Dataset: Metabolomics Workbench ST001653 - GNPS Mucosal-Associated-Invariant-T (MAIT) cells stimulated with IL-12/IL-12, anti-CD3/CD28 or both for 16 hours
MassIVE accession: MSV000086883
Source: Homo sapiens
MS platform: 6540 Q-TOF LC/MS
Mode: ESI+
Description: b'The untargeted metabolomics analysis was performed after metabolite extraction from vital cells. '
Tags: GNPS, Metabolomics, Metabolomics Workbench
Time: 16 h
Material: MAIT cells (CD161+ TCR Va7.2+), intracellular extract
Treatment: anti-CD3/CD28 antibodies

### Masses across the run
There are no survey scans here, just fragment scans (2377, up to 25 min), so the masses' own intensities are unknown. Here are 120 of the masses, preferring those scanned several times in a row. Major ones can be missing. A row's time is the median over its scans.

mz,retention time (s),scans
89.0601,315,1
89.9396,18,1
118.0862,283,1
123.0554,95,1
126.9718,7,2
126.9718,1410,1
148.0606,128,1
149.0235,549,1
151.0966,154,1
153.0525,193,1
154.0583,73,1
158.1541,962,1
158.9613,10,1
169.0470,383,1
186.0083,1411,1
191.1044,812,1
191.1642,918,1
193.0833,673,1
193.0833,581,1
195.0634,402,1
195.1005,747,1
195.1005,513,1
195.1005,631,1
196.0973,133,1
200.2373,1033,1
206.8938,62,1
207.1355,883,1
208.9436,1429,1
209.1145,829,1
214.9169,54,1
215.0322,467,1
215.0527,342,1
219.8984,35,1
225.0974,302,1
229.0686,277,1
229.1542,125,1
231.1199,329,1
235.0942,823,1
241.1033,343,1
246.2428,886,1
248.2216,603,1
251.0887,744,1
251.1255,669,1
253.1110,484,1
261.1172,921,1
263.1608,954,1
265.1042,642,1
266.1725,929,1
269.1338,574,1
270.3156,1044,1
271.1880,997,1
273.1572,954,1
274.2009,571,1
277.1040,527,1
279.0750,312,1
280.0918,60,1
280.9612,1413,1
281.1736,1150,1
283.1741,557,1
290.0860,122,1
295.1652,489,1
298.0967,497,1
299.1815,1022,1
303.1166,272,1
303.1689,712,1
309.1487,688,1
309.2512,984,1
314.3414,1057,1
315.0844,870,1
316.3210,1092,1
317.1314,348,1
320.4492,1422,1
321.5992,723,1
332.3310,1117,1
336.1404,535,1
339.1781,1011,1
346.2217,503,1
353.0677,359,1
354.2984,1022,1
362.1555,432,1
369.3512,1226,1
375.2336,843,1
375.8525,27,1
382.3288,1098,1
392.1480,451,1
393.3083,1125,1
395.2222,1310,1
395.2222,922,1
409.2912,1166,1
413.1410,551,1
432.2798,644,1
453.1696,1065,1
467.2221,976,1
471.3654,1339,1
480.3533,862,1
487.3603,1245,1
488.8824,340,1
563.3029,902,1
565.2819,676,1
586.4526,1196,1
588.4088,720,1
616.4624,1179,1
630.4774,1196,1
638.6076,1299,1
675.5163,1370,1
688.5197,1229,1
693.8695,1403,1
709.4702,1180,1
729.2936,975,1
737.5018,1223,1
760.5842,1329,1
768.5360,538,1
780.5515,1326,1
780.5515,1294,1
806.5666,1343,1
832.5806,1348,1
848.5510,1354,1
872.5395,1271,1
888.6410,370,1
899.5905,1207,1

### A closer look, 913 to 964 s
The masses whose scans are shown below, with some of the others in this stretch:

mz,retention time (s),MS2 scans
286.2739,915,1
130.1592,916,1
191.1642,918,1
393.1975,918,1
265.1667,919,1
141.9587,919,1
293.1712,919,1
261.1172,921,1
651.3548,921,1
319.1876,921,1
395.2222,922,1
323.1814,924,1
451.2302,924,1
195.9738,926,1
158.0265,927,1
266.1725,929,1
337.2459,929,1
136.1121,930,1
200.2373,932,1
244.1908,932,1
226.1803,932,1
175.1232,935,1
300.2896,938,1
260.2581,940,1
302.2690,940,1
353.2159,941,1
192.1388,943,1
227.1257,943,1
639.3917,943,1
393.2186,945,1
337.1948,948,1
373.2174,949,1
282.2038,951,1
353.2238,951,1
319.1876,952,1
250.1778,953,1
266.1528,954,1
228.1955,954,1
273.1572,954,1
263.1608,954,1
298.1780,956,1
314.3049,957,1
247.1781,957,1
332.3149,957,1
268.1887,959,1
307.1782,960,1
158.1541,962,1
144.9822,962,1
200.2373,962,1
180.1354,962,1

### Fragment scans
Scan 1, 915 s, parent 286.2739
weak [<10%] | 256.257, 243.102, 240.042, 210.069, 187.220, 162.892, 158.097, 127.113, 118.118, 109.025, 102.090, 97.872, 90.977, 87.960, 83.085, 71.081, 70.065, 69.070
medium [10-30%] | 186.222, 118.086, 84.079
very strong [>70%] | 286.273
The ion is C17H36NO2+.
Peaks:
286.273 C17H36NO2+ (precursor)
186.222 C12H28N+
127.113 C8H15O+
118.086 C5H12NO2+
102.090 C5H12NO+
83.085 C6H11+
70.065 C4H8N+
69.070 C5H9+

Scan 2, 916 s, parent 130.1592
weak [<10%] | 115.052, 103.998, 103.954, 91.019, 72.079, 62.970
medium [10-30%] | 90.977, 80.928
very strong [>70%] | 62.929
Best ion formula, uncertain: C8H20N+. Some main peaks are unassigned, so the spectrum may be mixed.

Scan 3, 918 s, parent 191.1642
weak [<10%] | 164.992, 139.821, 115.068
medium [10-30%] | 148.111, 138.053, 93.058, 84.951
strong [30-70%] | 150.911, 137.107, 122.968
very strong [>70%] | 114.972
Low-mass fragments fit 148.111 C10H14N+.

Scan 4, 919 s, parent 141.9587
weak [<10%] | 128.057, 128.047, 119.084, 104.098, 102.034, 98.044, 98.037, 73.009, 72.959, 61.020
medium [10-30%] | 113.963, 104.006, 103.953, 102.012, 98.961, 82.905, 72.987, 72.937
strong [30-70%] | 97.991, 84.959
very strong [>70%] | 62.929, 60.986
Likely inorganic or metal-containing ion.

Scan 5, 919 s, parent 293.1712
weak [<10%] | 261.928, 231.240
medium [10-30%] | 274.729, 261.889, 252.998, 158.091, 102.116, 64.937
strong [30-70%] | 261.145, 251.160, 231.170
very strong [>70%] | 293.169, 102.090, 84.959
Mass differences fit CH4O to 261.145, C2H2O to 251.160.

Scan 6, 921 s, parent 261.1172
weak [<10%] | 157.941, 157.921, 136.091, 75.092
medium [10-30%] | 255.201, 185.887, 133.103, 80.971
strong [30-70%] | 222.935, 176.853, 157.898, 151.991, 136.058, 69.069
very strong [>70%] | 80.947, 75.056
Low-mass fragments fit 75.092 C3H11N2+.

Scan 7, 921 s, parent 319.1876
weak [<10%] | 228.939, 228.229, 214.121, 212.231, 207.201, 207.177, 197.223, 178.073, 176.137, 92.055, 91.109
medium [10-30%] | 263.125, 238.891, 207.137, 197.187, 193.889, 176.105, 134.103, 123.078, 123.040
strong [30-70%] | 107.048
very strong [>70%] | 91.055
Mass differences fit C4H8 to 263.125. Low-mass fragments fit 91.055 C7H7+. Often a marker: 91.055 (benzyl or tropylium); isomers are possible.

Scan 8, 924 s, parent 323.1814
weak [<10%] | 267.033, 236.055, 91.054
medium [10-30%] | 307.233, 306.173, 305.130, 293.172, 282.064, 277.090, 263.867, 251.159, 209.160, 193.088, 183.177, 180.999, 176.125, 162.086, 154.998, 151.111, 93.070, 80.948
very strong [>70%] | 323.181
Mass differences fit CH2O to 293.172. Low-mass fragments fit 93.070 C7H9+, 91.054 C7H7+. Often a marker: 91.054 (benzyl or tropylium); isomers are possible.

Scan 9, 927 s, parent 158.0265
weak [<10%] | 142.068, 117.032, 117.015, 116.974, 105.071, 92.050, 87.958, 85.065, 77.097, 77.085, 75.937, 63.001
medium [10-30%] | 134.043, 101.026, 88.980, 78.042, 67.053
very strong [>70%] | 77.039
The ion is C6H8NO2S+.
Peaks:
92.050 C6H6N+ (H2O2S lost)
77.039 C6H5+ (H3NO2S lost)

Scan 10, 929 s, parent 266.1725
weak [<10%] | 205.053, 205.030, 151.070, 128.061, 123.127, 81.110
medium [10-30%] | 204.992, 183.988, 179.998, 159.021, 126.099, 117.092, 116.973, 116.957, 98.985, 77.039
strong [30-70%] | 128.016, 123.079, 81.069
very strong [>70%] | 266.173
The ion is C13H25NNaO3+. Another ion of the same compound would help confirm this.

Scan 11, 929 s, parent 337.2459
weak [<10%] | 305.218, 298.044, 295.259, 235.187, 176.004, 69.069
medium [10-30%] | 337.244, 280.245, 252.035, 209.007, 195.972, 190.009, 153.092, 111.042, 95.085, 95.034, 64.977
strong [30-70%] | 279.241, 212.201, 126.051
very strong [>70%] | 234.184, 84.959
Low-mass fragments fit 95.085 C7H11+, 69.069 C5H9+.

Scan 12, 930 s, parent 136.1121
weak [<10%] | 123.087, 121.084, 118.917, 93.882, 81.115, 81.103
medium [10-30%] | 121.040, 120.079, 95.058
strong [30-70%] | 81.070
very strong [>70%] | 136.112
The ion is C9H14N+.

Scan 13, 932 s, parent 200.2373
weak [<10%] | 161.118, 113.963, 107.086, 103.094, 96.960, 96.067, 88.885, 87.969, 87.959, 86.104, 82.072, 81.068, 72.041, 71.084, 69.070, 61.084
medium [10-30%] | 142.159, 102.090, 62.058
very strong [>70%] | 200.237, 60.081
The ion is C13H30N+. A better scan would help confirm this.
Peaks:
200.237 C13H30N+ (precursor)
142.159 C9H20N+ (C4H10 lost)
60.081 C3H10N+
Ranked candidates for C13H30N [M]+:
decyltrimethylammonium ion, CCCCCCCCCC[N+](C)(C)C (0.46)
none of these (0.54)

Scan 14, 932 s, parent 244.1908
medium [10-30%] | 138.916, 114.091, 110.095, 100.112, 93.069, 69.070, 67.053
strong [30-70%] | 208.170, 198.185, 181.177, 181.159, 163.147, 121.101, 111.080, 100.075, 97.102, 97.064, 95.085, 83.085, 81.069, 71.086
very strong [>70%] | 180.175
Likely formula C13H25NO3 ([M+H]+, ion C13H26NO3+). Likely class: Fatty Acyls.
Peaks:
208.170 C13H22NO+ (2 H2O lost)
198.185 C12H24NO+ (CH2O2 lost)
181.159 C12H21O+ (CH5NO2 lost)
180.175 C12H22N+ (CH2O2 + H2O lost)
121.101 C9H13+
114.091 C6H12NO+
111.080 C7H11O+
100.112 C6H14N+
100.075 C5H10NO+
97.102 C7H13+
95.085 C7H11+
83.085 C6H11+
81.069 C6H9+
71.086 C5H11+
69.070 C5H9+
67.053 C5H7+
Ranked candidates for C13H25NO3 [M+H]+:
13-amino-13-oxotridecanoic acid, NC(=O)CCCCCCCCCCCC(=O)O (in silico) (0.17)
none of these (0.83)

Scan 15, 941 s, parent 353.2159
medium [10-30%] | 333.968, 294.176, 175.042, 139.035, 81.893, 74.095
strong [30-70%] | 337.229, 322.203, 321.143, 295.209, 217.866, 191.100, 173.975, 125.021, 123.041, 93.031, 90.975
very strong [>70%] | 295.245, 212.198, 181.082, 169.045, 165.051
Mass differences fit C2H8NO4P to 212.198. Low-mass fragments fit 74.095 C4H12N+.

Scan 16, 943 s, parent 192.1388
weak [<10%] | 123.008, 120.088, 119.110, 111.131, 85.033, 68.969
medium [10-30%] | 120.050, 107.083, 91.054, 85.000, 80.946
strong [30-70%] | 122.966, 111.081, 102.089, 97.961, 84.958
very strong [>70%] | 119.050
Best ion formula, uncertain: C12H18NO+. Some main peaks are unassigned, so the spectrum may be mixed.

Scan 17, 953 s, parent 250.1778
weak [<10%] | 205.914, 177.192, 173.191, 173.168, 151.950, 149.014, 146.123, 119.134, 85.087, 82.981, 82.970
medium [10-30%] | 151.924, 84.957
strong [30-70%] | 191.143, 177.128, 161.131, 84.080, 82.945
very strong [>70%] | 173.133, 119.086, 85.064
The ion is C13H25NNaO2+. Another ion of the same compound would help confirm this.
Peaks:
191.143 C13H19O+
177.128 C12H17O+
173.191 C11H25O+ (C2NNaO lost)
173.133 C13H17+
119.086 C9H11+
85.064 C5H9O+
84.080 C5H10N+

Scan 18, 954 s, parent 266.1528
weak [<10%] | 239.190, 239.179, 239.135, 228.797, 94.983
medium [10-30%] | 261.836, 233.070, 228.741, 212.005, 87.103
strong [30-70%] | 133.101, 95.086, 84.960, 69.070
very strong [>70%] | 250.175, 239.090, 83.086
Low-mass fragments fit 133.101 C10H13+, 95.086 C7H11+, 83.086 C6H11+, 69.070 C5H9+.

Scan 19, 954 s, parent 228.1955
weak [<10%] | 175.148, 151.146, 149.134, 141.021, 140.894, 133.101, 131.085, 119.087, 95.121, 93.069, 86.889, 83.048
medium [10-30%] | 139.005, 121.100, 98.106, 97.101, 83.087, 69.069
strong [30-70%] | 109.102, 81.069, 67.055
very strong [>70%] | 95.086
The ion is C13H26NO2+.
Peaks:
175.148 C13H19+ (2 H2O + NH3 lost)
133.101 C10H13+
109.102 C8H13+
97.101 C7H13+
95.086 C7H11+
93.069 C7H9+
81.069 C6H9+
69.069 C5H9+
67.055 C5H7+

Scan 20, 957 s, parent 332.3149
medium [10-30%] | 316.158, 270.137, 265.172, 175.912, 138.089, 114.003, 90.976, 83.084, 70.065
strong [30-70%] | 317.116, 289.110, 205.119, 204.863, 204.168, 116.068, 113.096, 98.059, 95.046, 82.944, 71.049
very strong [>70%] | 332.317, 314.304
Best ion formula, uncertain: C19H42NO3+. Some main peaks are unassigned, so the spectrum may be mixed.

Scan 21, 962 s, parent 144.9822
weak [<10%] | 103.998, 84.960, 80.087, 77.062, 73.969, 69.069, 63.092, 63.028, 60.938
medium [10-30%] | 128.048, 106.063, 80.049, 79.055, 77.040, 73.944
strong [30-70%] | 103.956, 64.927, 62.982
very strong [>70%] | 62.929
Likely inorganic or metal-containing ion.

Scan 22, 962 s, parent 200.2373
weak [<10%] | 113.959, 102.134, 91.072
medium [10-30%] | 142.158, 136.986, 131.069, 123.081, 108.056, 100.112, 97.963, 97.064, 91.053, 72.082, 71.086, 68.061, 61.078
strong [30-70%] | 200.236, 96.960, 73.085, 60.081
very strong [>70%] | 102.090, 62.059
Best ion formula, uncertain: C13H30N+. Some main peaks are unassigned, so the spectrum may be mixed.

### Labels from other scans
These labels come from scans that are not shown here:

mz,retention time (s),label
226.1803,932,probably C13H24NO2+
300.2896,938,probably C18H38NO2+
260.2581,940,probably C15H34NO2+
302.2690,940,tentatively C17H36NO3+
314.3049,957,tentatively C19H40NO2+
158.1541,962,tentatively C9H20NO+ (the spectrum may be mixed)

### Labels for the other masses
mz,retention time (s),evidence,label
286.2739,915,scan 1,C17H36NO2+
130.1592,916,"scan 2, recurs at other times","tentatively C8H20N+ (the spectrum may be mixed) (perhaps background, or a peak's tail)"
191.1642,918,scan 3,unknown
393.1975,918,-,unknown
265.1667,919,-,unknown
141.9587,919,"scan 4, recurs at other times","probably an inorganic or metal-containing ion (perhaps background, or a peak's tail)"
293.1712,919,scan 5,unknown
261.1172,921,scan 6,unknown
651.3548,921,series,"probably an ethoxylated polymer, in a series with steps of C2H4O"
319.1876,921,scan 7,unknown
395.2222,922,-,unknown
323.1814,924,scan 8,unknown
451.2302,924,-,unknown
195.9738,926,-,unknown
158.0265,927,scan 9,C6H8NO2S+
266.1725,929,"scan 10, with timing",probably [M+Na]+ of the molecule that gives 244.1908 (C13H25NO3)
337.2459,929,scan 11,unknown
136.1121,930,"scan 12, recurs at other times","probably C9H14N+ (perhaps background, or a peak's tail)"
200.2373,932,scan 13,probably C13H30N+
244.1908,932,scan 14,probably C13H25NO3 [M+H]+
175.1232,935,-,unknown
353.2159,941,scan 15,unknown
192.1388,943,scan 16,tentatively C12H18NO+ (the spectrum may be mixed)
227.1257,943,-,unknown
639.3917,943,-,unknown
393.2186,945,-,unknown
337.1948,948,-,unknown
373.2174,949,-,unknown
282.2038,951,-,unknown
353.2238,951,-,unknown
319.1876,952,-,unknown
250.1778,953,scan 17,probably C13H25NNaO2+
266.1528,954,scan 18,unknown
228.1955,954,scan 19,C13H26NO2+
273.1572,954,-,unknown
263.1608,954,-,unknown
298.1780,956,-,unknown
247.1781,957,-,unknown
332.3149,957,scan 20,tentatively C19H42NO3+ (the spectrum may be mixed)
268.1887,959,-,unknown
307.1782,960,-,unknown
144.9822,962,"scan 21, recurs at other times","probably an inorganic or metal-containing ion (perhaps background, or a peak's tail)"
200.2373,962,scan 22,tentatively C13H30N+ (the spectrum may be mixed)
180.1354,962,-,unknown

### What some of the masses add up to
- At 932 s, 2 masses probably come from one molecule, C13H25NO3: 244.1908 [M+H]+ and 266.1725 [M+Na]+.